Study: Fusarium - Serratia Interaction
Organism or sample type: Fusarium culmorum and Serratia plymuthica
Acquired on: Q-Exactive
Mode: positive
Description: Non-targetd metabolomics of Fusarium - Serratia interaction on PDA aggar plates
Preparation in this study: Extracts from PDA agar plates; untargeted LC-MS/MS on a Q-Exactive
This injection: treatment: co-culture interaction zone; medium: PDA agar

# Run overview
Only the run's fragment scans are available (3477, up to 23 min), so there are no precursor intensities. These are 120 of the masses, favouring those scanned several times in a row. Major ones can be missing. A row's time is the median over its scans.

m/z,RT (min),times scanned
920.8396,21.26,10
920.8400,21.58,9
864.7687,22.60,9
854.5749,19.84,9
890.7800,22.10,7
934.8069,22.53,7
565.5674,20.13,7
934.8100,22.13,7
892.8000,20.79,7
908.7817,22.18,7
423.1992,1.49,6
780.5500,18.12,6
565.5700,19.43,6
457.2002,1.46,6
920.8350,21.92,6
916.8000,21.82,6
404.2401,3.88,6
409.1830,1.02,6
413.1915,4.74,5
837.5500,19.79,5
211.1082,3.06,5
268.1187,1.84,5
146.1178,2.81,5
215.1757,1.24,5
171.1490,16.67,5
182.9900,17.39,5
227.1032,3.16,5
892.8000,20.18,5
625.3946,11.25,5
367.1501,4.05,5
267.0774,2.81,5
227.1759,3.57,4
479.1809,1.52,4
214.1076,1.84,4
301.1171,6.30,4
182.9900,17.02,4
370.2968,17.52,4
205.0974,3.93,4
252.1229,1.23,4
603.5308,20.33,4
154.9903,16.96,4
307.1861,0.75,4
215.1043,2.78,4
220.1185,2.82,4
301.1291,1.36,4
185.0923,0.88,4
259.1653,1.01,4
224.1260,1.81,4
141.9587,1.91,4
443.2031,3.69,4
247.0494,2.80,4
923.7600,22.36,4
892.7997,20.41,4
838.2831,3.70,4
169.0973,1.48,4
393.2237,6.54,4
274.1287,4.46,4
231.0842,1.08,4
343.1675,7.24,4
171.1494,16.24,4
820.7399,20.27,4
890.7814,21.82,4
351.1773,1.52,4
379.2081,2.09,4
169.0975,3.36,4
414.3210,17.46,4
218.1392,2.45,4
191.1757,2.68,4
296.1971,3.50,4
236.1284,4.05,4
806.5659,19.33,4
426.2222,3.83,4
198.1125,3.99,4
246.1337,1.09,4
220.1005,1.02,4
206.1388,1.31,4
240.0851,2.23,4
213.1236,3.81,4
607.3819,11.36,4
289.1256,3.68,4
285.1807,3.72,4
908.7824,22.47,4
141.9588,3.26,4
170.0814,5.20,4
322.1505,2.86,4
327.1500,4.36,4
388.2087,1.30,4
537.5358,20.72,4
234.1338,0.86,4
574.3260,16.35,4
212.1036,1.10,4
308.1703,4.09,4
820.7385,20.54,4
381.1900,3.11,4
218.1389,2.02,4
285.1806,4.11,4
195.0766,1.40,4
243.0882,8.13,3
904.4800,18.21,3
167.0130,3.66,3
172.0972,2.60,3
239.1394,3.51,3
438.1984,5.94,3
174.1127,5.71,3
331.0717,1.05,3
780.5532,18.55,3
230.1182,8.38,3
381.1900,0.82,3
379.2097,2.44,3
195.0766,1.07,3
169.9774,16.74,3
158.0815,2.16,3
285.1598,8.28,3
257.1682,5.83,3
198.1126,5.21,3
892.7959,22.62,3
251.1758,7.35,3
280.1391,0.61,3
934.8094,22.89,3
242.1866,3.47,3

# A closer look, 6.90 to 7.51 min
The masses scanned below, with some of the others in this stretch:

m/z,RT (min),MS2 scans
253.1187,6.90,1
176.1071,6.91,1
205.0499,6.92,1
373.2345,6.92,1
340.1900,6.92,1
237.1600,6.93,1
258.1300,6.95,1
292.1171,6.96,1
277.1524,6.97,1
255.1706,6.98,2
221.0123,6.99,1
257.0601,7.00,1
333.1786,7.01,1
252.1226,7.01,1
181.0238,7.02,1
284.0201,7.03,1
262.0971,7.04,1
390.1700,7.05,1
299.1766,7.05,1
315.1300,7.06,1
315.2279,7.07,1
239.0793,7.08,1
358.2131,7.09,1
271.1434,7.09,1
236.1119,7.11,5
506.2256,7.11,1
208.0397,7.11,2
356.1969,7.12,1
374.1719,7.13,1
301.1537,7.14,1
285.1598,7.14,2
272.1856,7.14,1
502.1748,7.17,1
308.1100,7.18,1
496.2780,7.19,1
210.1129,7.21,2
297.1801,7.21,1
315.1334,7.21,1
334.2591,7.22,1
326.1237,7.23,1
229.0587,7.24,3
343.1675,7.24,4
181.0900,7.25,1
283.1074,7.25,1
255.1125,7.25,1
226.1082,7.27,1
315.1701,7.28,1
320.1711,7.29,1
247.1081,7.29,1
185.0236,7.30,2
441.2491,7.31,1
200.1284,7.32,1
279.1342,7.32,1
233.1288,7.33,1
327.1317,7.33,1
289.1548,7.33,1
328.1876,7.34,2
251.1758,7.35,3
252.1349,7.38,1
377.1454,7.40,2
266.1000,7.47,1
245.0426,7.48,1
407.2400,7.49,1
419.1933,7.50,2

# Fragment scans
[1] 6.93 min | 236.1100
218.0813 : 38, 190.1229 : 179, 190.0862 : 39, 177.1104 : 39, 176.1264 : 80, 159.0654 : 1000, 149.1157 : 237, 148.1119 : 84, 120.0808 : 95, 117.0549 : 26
Low-mass fragments fit 148.1119 C10H14N+, 120.0808 C8H10N+. No formula scored well. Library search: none.

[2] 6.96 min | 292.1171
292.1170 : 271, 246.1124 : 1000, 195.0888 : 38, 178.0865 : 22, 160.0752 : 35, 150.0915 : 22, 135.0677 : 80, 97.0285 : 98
Losses from the precursor: CH2O2 to 246.1124. Ranked ion formulas (unconfirmed): C15H18NO5+, score 0.79. The first would be C15H17NO5 as [M+H]+. Assuming C15H18NO5+: assigned product ions: 246.1124 C14H16NO3+, 97.0285 C5H5O2+. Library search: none.

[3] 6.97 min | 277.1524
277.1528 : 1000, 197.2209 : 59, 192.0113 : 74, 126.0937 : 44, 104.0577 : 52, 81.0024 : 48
The ion is C13H22N2NaO3+. This ion alone may not settle the call.

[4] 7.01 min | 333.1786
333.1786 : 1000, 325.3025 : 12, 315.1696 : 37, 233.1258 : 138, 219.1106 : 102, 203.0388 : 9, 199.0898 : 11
The ion is C16H26N2NaO4+. (p = 0.98).
Chance of each structure for C16H26N2O4 [M+Na]+:
- CCC(C)C(NC(=O)OC(C)(C)C)C(=O)NCc1ccco1: 0.16
- something else: 0.84
Fragment ions:
- 333.1786 C16H26N2NaO4+ (precursor)
- 315.1696 C16H24N2NaO3+ loss of H2O
- 233.1258 C11H18N2NaO2+ loss of C5H8O2
- 219.1106 C10H16N2NaO2+ loss of C6H10O2

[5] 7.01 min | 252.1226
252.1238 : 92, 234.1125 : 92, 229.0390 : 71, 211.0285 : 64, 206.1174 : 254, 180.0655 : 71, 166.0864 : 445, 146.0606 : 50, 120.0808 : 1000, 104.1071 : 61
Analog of 3-hydroxypentanoyl phenylalanine (CCC(O)CC(=O)NC(Cc1ccccc1)C(=O)O); mass difference -14.0157, -CH2. So [M+H]+ of C13H17NO4. Most simply one CH2 fewer (demethylated form or lower homolog), position undetermined. The link is tentative.
Fragment ions:
- 252.1238 C13H18NO4+ (precursor)
- 234.1125 C13H16NO3+ loss of H2O
- 206.1174 C12H16NO2+ loss of CH2O2
- 166.0864 C9H12NO2+ loss of C4H6O2
- 146.0606 C9H8NO+ loss of C4H10O3
- 120.0808 C8H10N+ loss of C5H8O4

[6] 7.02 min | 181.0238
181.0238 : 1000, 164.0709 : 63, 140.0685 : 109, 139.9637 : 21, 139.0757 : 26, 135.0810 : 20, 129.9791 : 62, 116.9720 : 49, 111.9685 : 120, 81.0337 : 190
Low-mass fragments fit 81.0337 C5H5O+. No formula scored well. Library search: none.

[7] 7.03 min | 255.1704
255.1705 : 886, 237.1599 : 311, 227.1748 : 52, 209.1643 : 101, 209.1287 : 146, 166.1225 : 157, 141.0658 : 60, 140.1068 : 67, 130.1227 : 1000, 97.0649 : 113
The ion is C13H23N2O3+. (p = 0.98). Likely class: Carboxylic acids and derivatives.
Fragment ions:
- 255.1705 C13H23N2O3+ (precursor)
- 237.1599 C13H21N2O2+ loss of H2O
- 227.1748 C12H23N2O2+ loss of CO
- 209.1643 C12H21N2O+ loss of CH2O2
- 209.1287 C11H17N2O2+ loss of C2H6O
- 166.1225 C10H16NO+ loss of C3H7NO2
- 141.0658 C6H9N2O2+ loss of C7H14O
- 140.1068 C8H14NO+ loss of C5H9NO2
- 130.1227 C7H16NO+ loss of C6H7NO2
- 97.0649 C6H9O+ loss of C7H14N2O2

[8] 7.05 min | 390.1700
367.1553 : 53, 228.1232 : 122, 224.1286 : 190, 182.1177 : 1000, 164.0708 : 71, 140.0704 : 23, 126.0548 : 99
Ranked ion formulas (unconfirmed): C24H24NO4+, score 0.86; C16H28N3O6S+, score 0.10. Assuming C24H24NO4+: assigned ions: 224.1286 C12H18NO3+, 182.1177 C10H16NO2+, 164.0708 C9H10NO2+, 126.0548 C6H8NO2+. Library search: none.

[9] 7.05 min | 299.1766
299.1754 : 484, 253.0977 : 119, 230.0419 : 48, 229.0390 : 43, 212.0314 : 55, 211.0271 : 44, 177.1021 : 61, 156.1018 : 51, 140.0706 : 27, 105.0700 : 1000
Tentative composition C18H23N2O2+. (p = 0.57).
Fragment ions:
- 299.1754 C18H23N2O2+ (precursor)
- 177.1021 C10H13N2O+ loss of C8H10O
- 156.1018 C8H14NO2+ loss of C10H9N
- 105.0700 C8H9+ loss of C10H14N2O2

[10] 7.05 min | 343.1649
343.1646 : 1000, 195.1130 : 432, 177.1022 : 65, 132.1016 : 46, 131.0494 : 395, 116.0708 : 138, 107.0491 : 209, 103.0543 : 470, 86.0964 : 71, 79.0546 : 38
C19H23N2O4+; most likely C19H22N2O4 as [M+H]+. No structure assigned. (p = 0.75).
Fragment ions:
- 343.1646 C19H23N2O4+ (precursor)
- 195.1130 C10H15N2O2+ loss of C9H8O2
- 177.1022 C10H13N2O+ loss of C9H10O3
- 132.1016 C6H14NO2+
- 131.0494 C9H7O+
- 116.0708 C5H10NO2+
- 107.0491 C7H7O+
- 103.0543 C8H7+
- 86.0964 C5H12N+
- 79.0546 C6H7+

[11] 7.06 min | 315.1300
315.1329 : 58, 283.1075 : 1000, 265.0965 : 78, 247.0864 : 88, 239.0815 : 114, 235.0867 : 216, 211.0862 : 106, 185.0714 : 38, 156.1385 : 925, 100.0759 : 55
Low-mass fragments fit 156.1385 C9H18NO+, 100.0759 C5H10NO+. No formula scored well. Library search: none.

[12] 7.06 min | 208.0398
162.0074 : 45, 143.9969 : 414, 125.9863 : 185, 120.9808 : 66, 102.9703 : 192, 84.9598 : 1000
Reads as calcium adduct ion (CaC7H10N3O2+). (p = 0.80)

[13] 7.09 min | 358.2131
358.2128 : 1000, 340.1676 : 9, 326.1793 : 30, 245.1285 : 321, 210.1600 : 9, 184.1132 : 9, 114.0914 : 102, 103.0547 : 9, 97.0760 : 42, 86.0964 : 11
Ranked ion formulas (unconfirmed): C20H28N3O3+, score 0.88. The first would be C20H27N3O3 as [M+H]+. Assuming C20H28N3O3+: peaks explained: 245.1285 C14H17N2O2+, 114.0914 C6H12NO+, 97.0760 C5H9N2+. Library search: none.

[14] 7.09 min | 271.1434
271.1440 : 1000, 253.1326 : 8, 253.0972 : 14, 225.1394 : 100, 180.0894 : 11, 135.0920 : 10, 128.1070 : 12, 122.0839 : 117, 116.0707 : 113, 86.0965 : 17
C16H19N2O2+; most likely C16H18N2O2 as [M+H]+. No structure assigned. (p = 0.73).
Fragment ions:
- 271.1440 C16H19N2O2+ (precursor)
- 253.1326 C16H17N2O+ loss of H2O
- 225.1394 C15H17N2+ loss of CH2O2
- 135.0920 C8H11N2+ loss of C8H8O2
- 128.1070 C7H14NO+ loss of C9H5NO
- 122.0839 C7H10N2+•
- 116.0707 C5H10NO2+ loss of C11H9N
- 86.0965 C5H12N+ loss of C11H7NO2

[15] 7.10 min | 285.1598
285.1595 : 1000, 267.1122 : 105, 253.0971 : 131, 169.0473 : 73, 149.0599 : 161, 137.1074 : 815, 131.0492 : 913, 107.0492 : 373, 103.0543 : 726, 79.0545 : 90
The ion is C17H21N2O2+. (p = 0.99).
Fragment ions:
- 285.1595 C17H21N2O2+ (precursor)
- 149.0599 C9H9O2+ loss of C8H12N2
- 137.1074 C8H13N2+ loss of C9H8O2
- 131.0492 C9H7O+ loss of C8H14N2O
- 107.0492 C7H7O+ loss of C10H14N2O
- 103.0543 C8H7+ loss of C9H14N2O2
- 79.0545 C6H7+

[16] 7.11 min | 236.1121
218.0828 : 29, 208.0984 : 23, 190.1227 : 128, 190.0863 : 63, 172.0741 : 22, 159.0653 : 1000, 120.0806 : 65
[M+NH4]+ of C9H14O6, probably triacetin, CC(=O)OCC(COC(C)=O)OC(C)=O. A better scan would help confirm this. (p = 0.72).
Chance of each structure for C9H14O6 [M+NH4]+:
- triacetin, CC(=O)OCC(COC(C)=O)OC(C)=O: 0.72
- 1,1-diacetyloxypropan-2-yl acetate, CC(=O)OC(C)C(OC(C)=O)OC(C)=O: 0.03
- something else: 0.25
Fragment ions:
- 159.0653 C7H11O4+ loss of C2H7NO2

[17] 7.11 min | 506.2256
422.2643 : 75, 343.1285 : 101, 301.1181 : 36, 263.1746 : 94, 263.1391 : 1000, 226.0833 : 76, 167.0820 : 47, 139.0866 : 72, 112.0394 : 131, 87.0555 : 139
C23H32N5O8+; most likely C23H31N5O8 as [M+H]+. No structure assigned. (p = 0.92).
Chance of each structure for C23H31N5O8 [M+H]+:
- CC(=O)NC(CO)C(=O)NC(CC(N)=O)C(=O)N1CCCC1C(=O)NC(Cc1ccccc1)C(=O)O (in silico): 0.16
- something else: 0.84
Fragment ions:
- 343.1285 C18H19N2O5+ loss of C5H13N3O3
- 263.1391 C14H19N2O3+
- 226.0833 C9H12N3O4+
- 167.0820 C8H11N2O2+
- 139.0866 C7H11N2O+
- 112.0394 C5H6NO2+
- 87.0555 C3H7N2O+

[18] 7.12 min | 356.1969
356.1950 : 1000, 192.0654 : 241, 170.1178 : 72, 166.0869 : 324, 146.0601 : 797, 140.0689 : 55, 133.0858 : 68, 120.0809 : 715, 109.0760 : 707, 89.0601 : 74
Ranked ion formulas (unconfirmed): C20H26N3O3+, score 0.90. The first would be C20H25N3O3 as [M+H]+. Assuming C20H26N3O3+: fragment formulas: 192.0654 C10H10NO3+, 170.1178 C9H16NO2+, 166.0869 C9H12NO2+, 146.0601 C9H8NO+, 120.0809 C8H10N+, 109.0760 C6H9N2+. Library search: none.

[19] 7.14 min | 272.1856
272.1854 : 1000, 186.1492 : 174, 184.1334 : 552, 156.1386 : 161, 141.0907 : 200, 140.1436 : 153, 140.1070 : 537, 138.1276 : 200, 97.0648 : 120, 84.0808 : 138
Best formula C14H25NO4 as [M+H]+; not identified further.
Fragment ions:
- 272.1854 C14H26NO4+ (precursor)
- 186.1492 C10H20NO2+ loss of C4H6O2
- 184.1334 C10H18NO2+ loss of C4H8O2
- 156.1386 C9H18NO+ loss of C5H8O3
- 141.0907 C8H13O2+ loss of C6H13NO2
- 140.1436 C9H18N+ loss of C5H8O4
- 140.1070 C8H14NO+ loss of C6H12O3
- 138.1276 C9H16N+ loss of C5H10O4
- 97.0648 C6H9O+ loss of C8H17NO3
- 84.0808 C5H10N+ loss of C9H16O4

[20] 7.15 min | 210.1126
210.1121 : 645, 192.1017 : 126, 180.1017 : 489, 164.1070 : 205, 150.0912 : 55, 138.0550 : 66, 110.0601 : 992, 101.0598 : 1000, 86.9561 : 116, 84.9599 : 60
The ion is C11H16NO3+. A better scan would help confirm this. (p = 0.96).
Fragment ions:
- 210.1121 C11H16NO3+ (precursor)
- 192.1017 C11H14NO2+ loss of H2O
- 180.1017 C10H14NO2+ loss of CH2O
- 164.1070 C10H14NO+ loss of CH2O2
- 150.0912 C9H12NO+ loss of C2H4O2
- 138.0550 C7H8NO2+ loss of C4H8O
- 110.0601 C6H8NO+ loss of C5H8O2
- 101.0598 C5H9O2+ loss of C6H7NO

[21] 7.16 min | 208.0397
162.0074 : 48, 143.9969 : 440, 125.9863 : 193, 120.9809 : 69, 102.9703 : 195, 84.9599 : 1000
Reads as calcium adduct ion (CaC7H10N3O2+). (p = 0.80)

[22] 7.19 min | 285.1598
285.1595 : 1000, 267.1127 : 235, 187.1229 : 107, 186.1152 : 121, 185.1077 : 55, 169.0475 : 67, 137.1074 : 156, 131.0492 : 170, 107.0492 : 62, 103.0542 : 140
Tentative composition C17H21N2O2+. A better scan would help confirm this. (p = 0.88).
Fragment ions:
- 285.1595 C17H21N2O2+ (precursor)
- 187.1229 C12H15N2+ loss of C5H6O2
- 186.1152 C12H14N2+•
- 185.1077 C12H13N2+ loss of C5H8O2
- 137.1074 C8H13N2+ loss of C9H8O2
- 131.0492 C9H7O+ loss of C8H14N2O
- 107.0492 C7H7O+ loss of C10H14N2O
- 103.0542 C8H7+ loss of C9H14N2O2

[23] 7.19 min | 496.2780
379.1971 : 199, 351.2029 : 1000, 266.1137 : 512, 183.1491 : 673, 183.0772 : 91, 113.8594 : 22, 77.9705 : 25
C23H38N5O7+; most likely C23H37N5O7 as [M+H]+. No structure assigned. (p = 0.96). Likely class: Polypeptides.
Chance of each structure for C23H37N5O7 [M+H]+:
- CCC(C)C(NC(=O)C1CCCN1C(=O)CNC(=O)C1CCC(=O)N1)C(=O)NC(C(=O)O)C(C)C (in silico): 0.15
- CC(C)CC(NC(=O)C1CCCN1C(=O)CNC(=O)C1CCC(=O)N1)C(=O)NC(C(=O)O)C(C)C (in silico): 0.04
- something else: 0.81
Fragment ions:
- 379.1971 C18H27N4O5+ loss of C5H11NO2
- 351.2029 C17H27N4O4+ loss of C6H11NO3
- 266.1137 C12H16N3O4+
- 183.1491 C10H19N2O+
- 183.0772 C8H11N2O3+

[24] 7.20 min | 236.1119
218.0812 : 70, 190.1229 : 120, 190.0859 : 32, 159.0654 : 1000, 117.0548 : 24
[M+NH4]+ of C9H14O6; probably triacetin, CC(=O)OCC(COC(C)=O)OC(C)=O or a near isomer. (p = 0.75).
Chance of each structure for C9H14O6 [M+NH4]+:
- triacetin, CC(=O)OCC(COC(C)=O)OC(C)=O: 0.40
- 1,1-diacetyloxypropan-2-yl acetate, CC(=O)OC(C)C(OC(C)=O)OC(C)=O: 0.04
- something else: 0.56
Fragment ions:
- 159.0654 C7H11O4+ loss of C2H7NO2

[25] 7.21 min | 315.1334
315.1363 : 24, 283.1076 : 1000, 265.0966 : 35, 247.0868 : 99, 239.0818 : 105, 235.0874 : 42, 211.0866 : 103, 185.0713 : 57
C17H19N2O4+; most likely C17H18N2O4 as [M+H]+. No structure assigned. (p = 0.99). Likely class: Harmala alkaloids.
Chance of each structure for C17H18N2O4 [M+H]+:
- COC(CC(=O)c1nccc2c1[nH]c1ccccc12)C(O)CO (in silico): 0.18
- something else: 0.82
Fragment ions:
- 315.1363 C17H19N2O4+ (precursor)
- 283.1076 C16H15N2O3+ loss of CH4O
- 247.0868 C16H11N2O+
- 239.0818 C14H11N2O2+ loss of C3H8O2
- 235.0874 C15H11N2O+
- 211.0866 C13H11N2O+ loss of C4H8O3
- 185.0713 C11H9N2O+ loss of C6H10O3

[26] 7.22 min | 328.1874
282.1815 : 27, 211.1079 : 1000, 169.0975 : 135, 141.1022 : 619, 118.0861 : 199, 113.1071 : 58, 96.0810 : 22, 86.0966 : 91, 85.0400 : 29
C15H26N3O5+; most likely C15H25N3O5 as [M+H]+. No structure assigned. (p = 0.99). Likely class: Carboxylic acids and derivatives.
Chance of each structure for C15H25N3O5 [M+H]+:
- CC(C)CC1NC(=O)C(CC(=O)NC(C(=O)O)C(C)C)NC1=O (in silico): 0.13
- CC(C)C(NC(=O)CCC1NC(=O)C(C(C)C)NC1=O)C(=O)O (in silico): 0.04
- something else: 0.83
Fragment ions:
- 211.1079 C10H15N2O3+ loss of C5H11NO2
- 169.0975 C8H13N2O2+ loss of C7H13NO3
- 141.1022 C7H13N2O+ loss of C8H13NO4
- 118.0861 C5H12NO2+
- 113.1071 C6H13N2+
- 86.0966 C5H12N+

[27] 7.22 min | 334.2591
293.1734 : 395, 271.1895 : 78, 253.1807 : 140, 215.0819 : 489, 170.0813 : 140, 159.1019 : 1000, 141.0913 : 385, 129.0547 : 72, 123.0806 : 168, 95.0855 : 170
The ion is C17H36NO5+. (p = 0.96).
Fragment ions:
- 271.1895 C15H27O4+
- 253.1807 C15H25O3+
- 170.0813 C8H12NO3+
- 159.1019 C8H15O3+ loss of C9H21NO2
- 141.0913 C8H13O2+
- 129.0547 C6H9O3+
- 123.0806 C8H11O+
- 95.0855 C7H11+

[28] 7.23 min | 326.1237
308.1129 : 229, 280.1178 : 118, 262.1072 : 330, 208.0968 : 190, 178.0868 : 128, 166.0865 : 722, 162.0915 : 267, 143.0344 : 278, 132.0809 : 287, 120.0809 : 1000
C15H20NO7+; most likely C15H19NO7 as [M+H]+. No structure assigned. (p = 0.87). Likely class: Carboxylic acids and derivatives.
Fragment ions:
- 308.1129 C15H18NO6+ loss of H2O
- 280.1178 C14H18NO5+ loss of CH2O2
- 262.1072 C14H16NO4+ loss of CH2O2 + H2O
- 208.0968 C11H14NO3+ loss of C4H6O4
- 178.0868 C10H12NO2+ loss of C5H8O5
- 166.0865 C9H12NO2+ loss of C6H8O5
- 162.0915 C10H12NO+ loss of C5H8O6
- 143.0344 C6H7O4+ loss of C9H13NO3
- 132.0809 C9H10N+ loss of C6H10O7
- 120.0809 C8H10N+

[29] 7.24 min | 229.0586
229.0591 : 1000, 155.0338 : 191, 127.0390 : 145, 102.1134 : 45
C10H10N2NaO3+; most likely C10H10N2O3 as [M+Na]+. No structure assigned. (p = 0.73).
Fragment ions:
- 229.0591 C10H10N2NaO3+ (precursor)
- 155.0338 C8H6NNaO+•
- 127.0390 C6H7O3+ loss of C4H3N2Na

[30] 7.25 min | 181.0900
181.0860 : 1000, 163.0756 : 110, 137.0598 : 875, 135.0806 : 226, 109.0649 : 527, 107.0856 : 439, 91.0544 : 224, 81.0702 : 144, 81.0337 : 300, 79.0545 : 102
No formula scored well. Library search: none.

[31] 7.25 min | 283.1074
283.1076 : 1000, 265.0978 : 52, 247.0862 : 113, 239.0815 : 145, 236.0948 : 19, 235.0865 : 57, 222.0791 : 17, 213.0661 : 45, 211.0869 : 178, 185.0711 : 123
The ion is C16H15N2O3+. (p = 1.00).
Fragment ions:
- 283.1076 C16H15N2O3+ (precursor)
- 265.0978 C16H13N2O2+ loss of H2O
- 247.0862 C16H11N2O+ loss of 2 H2O
- 239.0815 C14H11N2O2+ loss of C2H4O
- 236.0948 C15H12N2O+•
- 235.0865 C15H11N2O+ loss of CH4O2
- 213.0661 C12H9N2O2+ loss of C4H6O
- 211.0869 C13H11N2O+ loss of C3H4O2
- 185.0711 C11H9N2O+ loss of C5H6O2

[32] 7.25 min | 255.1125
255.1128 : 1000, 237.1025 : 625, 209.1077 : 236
C15H15N2O2+; most likely C15H14N2O2 as [M+H]+. No structure assigned. (p = 0.89).
Chance of each structure for C15H14N2O2 [M+H]+:
- 1,2,3-trimethylpyrido[1,2-a]benzimidazole-4-carboxylic acid, Cc1c(C)c(C)n2c(nc3ccccc32)c1C(=O)O: 0.08
- 3-(2-methyl-9H-pyrido[3,4-b]indol-2-ium-1-yl)propanoate, Cn1ccc2c3ccccc3nc-2c1CCC(=O)O: 0.04
- something else: 0.88
Fragment ions:
- 255.1128 C15H15N2O2+ (precursor)
- 237.1025 C15H13N2O+ loss of H2O
- 209.1077 C14H13N2+ loss of CH2O2

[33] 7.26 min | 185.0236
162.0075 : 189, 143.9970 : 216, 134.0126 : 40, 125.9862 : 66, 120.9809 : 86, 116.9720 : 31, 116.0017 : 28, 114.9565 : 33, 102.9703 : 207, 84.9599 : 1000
Reads as calcium adduct ion (CaC5H9N2O3+). (p = 0.93)

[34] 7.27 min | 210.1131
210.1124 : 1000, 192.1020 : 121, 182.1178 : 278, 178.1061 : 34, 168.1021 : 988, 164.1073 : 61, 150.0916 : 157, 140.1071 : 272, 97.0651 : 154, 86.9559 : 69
The ion is C11H16NO3+. (p = 0.99).
Fragment ions:
- 210.1124 C11H16NO3+ (precursor)
- 192.1020 C11H14NO2+ loss of H2O
- 182.1178 C10H16NO2+ loss of CO
- 168.1021 C9H14NO2+ loss of C2H2O
- 164.1073 C10H14NO+ loss of CH2O2
- 150.0916 C9H12NO+ loss of C2H4O2
- 140.1071 C8H14NO+ loss of C3H2O2
- 97.0651 C6H9O+ loss of C5H7NO2

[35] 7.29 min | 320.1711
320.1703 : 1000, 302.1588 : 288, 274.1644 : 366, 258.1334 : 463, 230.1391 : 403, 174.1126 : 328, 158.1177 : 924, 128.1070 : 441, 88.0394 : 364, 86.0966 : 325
The ion is C14H26NO7+. (p = 0.99).
Fragment ions:
- 320.1703 C14H26NO7+ (precursor)
- 302.1588 C14H24NO6+ loss of H2O
- 274.1644 C13H24NO5+ loss of CH2O2
- 258.1334 C12H20NO5+ loss of C2H6O2
- 230.1391 C11H20NO4+ loss of C3H6O3
- 174.1126 C8H16NO3+ loss of C6H10O4
- 158.1177 C8H16NO2+ loss of C6H10O5
- 128.1070 C7H14NO+ loss of C7H12O6
- 88.0394 C3H6NO2+
- 86.0966 C5H12N+

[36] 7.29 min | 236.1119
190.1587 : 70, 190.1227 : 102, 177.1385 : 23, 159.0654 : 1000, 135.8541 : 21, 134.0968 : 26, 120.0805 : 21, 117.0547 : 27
Tentatively triacetin, CC(=O)OCC(COC(C)=O)OC(C)=O (C9H14O6, [M+NH4]+). A better scan would help confirm this. (p = 0.64).
Chance of each structure for C9H14O6 [M+NH4]+:
- triacetin, CC(=O)OCC(COC(C)=O)OC(C)=O: 0.64
- 1,1-diacetyloxypropan-2-yl acetate, CC(=O)OC(C)C(OC(C)=O)OC(C)=O: 0.03
- something else: 0.33
Fragment ions:
- 159.0654 C7H11O4+ loss of C2H7NO2

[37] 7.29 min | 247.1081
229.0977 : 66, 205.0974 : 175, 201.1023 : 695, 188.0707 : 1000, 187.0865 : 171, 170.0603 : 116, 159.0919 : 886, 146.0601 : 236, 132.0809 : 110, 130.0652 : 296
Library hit: N-Acetyltryptophan; C13H14N2O3; [M+H]+; OC(=O)C(Cc1c[nH]c2ccccc12)NC(C)=O.
Fragment ions:
- 229.0977 C13H13N2O2+ loss of H2O
- 205.0974 C11H13N2O2+ loss of C2H2O
- 201.1023 C12H13N2O+ loss of CH2O2
- 188.0707 C11H10NO2+ loss of C2H5NO
- 187.0865 C11H11N2O+ loss of C2H4O2
- 170.0603 C11H8NO+ loss of C2H7NO2
- 159.0919 C10H11N2+ tryptophan immonium
- 146.0601 C9H8NO+ loss of C4H7NO2
- 132.0809 C9H10N+ loss of C4H5NO3
- 130.0652 C9H8N+ indolylmethyl (quinolinium)

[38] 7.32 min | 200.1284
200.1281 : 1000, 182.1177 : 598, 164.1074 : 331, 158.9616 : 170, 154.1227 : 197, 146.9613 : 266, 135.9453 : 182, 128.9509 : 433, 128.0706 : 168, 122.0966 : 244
The ion is C10H18NO3+. (p = 0.97).
Fragment ions:
- 200.1281 C10H18NO3+ (precursor)
- 182.1177 C10H16NO2+ loss of H2O
- 164.1074 C10H14NO+ loss of 2 H2O
- 154.1227 C9H16NO+ loss of CH2O2
- 128.0706 C6H10NO2+ loss of C4H8O
- 122.0966 C8H12N+ loss of C2H6O3

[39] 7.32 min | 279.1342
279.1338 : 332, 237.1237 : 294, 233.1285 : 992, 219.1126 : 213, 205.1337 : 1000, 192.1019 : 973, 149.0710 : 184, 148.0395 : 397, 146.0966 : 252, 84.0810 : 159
The ion is C14H19N2O4+. (p = 0.97).
Chance of each structure:
- CC(=O)NC(CCCCn1c(C=O)ccc1CO)C(=O)O as [M+H-H2O]+ (in silico): 0.08
- CC(=O)NCCCCC1C(=O)OCc2ccc(C=O)n21 as [M+H]+ (in silico): 0.04
- CC(=O)NC(C=O)CCCCn1c(C=O)ccc1C=O as [M+H]+ (in silico): 0.03
- something else: 0.85
Fragment ions:
- 279.1338 C14H19N2O4+ (precursor)
- 237.1237 C12H17N2O3+ loss of C2H2O
- 233.1285 C13H17N2O2+ loss of CH2O2
- 219.1126 C12H15N2O2+ loss of C2H4O2
- 205.1337 C12H17N2O+ loss of C2H2O3
- 192.1019 C11H14NO2+ loss of C3H5NO2
- 149.0710 C8H9N2O+ loss of C6H10O3
- 148.0395 C8H6NO2+ loss of C6H13NO2
- 146.0966 C10H12N+ loss of C4H7NO4
- 84.0810 C5H10N+ loss of C9H9NO4

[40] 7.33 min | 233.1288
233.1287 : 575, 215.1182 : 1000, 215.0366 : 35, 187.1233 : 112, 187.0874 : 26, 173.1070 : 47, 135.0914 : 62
The ion is C13H17N2O2+. (p = 1.00).
Fragment ions:
- 233.1287 C13H17N2O2+ (precursor)
- 215.1182 C13H15N2O+ loss of H2O
- 187.1233 C12H15N2+ loss of CH2O2
- 173.1070 C11H13N2+ loss of C2H4O2
- 135.0914 C8H11N2+ loss of C5H6O2

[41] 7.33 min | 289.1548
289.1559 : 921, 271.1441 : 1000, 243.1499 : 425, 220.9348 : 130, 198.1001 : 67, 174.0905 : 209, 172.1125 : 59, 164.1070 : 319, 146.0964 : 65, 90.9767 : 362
C16H21N2O3+; most likely C16H20N2O3 as [M+H]+. No structure assigned. (p = 0.95). Likely class: Carboxylic acids and derivatives.
Chance of each structure for C16H20N2O3 [M+H]+:
- O=C1C(Cc2ccccc2)N(CCO)C(=O)C2CCCN12 (in silico): 0.17
- something else: 0.83
Fragment ions:
- 289.1559 C16H21N2O3+ (precursor)
- 271.1441 C16H19N2O2+ loss of H2O
- 243.1499 C15H19N2O+ loss of CH2O2
- 174.0905 C11H12NO+ loss of C5H9NO2
- 172.1125 C12H14N+ loss of C4H7NO3
- 164.1070 C10H14NO+ loss of C6H7NO2
- 146.0964 C10H12N+ loss of C6H9NO3

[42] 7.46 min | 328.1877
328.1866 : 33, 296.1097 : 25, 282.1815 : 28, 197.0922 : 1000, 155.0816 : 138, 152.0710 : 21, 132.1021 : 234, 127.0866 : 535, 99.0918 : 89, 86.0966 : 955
C15H26N3O5+; most likely C15H25N3O5 as [M+H]+. No structure assigned. A better scan would help confirm this. (p = 0.72).
Fragment ions:
- 328.1866 C15H26N3O5+ (precursor)
- 197.0922 C9H13N2O3+ loss of C6H13NO2
- 155.0816 C7H11N2O2+ loss of C8H15NO3
- 132.1021 C6H14NO2+ loss of C9H12N2O3
- 127.0866 C6H11N2O+
- 99.0918 C5H11N2+
- 86.0966 C5H12N+

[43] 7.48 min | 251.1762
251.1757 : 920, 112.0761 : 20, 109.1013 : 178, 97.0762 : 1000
Tentative composition C14H23N2O2+. (p = 0.77).
Chance of each structure for C14H22N2O2 [M+H]+:
- Ornilactam A, CC(C)CC=CC=CC(=O)NC1CCCNC1=O: 0.14
- CCc1nccn1C1CC(CC)CCC1C(=O)O: 0.06
- 9-(3,5-dimethylpyrazol-1-yl)-9-oxononanal, Cc1cc(C)n(C(=O)CCCCCCCC=O)n1: 0.03
- something else: 0.77
Fragment ions:
- 251.1757 C14H23N2O2+ (precursor)
- 109.1013 C8H13+ loss of C6H10N2O2
- 97.0762 C5H9N2+ loss of C9H14O2

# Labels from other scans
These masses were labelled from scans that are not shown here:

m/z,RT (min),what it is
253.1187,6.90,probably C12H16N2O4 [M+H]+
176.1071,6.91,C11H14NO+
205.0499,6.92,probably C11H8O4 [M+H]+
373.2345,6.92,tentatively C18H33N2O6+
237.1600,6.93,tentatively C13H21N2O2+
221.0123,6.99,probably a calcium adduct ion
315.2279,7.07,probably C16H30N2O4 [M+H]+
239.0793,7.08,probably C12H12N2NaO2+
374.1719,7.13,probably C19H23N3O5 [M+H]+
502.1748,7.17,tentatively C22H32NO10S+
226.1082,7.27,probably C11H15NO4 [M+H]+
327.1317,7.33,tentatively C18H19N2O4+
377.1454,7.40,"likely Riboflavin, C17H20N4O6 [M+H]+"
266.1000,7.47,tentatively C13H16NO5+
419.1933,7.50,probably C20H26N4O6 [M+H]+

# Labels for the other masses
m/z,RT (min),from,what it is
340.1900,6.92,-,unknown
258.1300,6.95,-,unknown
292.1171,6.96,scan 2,unknown
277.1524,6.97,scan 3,probably C13H22N2NaO3+
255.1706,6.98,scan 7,C13H23N2O3+
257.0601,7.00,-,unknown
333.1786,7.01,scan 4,C16H26N2NaO4+
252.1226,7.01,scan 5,probably C13H17NO4 [M+H]+
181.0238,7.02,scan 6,unknown
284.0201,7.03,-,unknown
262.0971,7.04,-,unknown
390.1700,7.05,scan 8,unknown
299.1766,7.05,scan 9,tentatively C18H23N2O2+
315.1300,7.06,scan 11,unknown
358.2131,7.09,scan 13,unknown
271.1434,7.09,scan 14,probably C16H18N2O2 [M+H]+
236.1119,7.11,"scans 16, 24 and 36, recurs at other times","likely triacetin, C9H14O6 [M+NH4]+ (perhaps background, or a peak's tail)"
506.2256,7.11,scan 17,probably C23H31N5O8 [M+H]+
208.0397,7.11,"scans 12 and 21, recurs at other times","probably a calcium adduct ion (perhaps background, or a peak's tail)"
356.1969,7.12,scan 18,unknown
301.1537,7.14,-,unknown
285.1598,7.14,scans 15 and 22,C17H21N2O2+
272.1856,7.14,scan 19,probably C14H25NO4 [M+H]+
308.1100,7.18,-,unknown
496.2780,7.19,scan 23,probably C23H37N5O7 [M+H]+
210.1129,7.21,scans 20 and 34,probably C11H16NO3+
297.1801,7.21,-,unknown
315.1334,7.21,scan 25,probably C17H18N2O4 [M+H]+
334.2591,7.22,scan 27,C17H36NO5+
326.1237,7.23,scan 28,probably C15H19NO7 [M+H]+
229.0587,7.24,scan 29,probably C10H10N2O3 [M+Na]+
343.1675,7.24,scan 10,probably C19H22N2O4 [M+H]+
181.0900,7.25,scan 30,unknown
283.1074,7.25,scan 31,C16H15N2O3+
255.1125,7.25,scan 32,probably C15H14N2O2 [M+H]+
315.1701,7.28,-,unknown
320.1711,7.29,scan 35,C14H26NO7+
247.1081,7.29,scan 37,"putatively N-Acetyltryptophan, C13H14N2O3 [M+H]+"
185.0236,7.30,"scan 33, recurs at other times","probably a calcium adduct ion (perhaps background, or a peak's tail)"
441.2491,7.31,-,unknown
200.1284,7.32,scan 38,C10H18NO3+
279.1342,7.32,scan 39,C14H19N2O4+
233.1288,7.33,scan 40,C13H17N2O2+
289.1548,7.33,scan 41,probably C16H20N2O3 [M+H]+
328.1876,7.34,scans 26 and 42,probably C15H25N3O5 [M+H]+
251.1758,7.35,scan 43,tentatively C14H23N2O2+
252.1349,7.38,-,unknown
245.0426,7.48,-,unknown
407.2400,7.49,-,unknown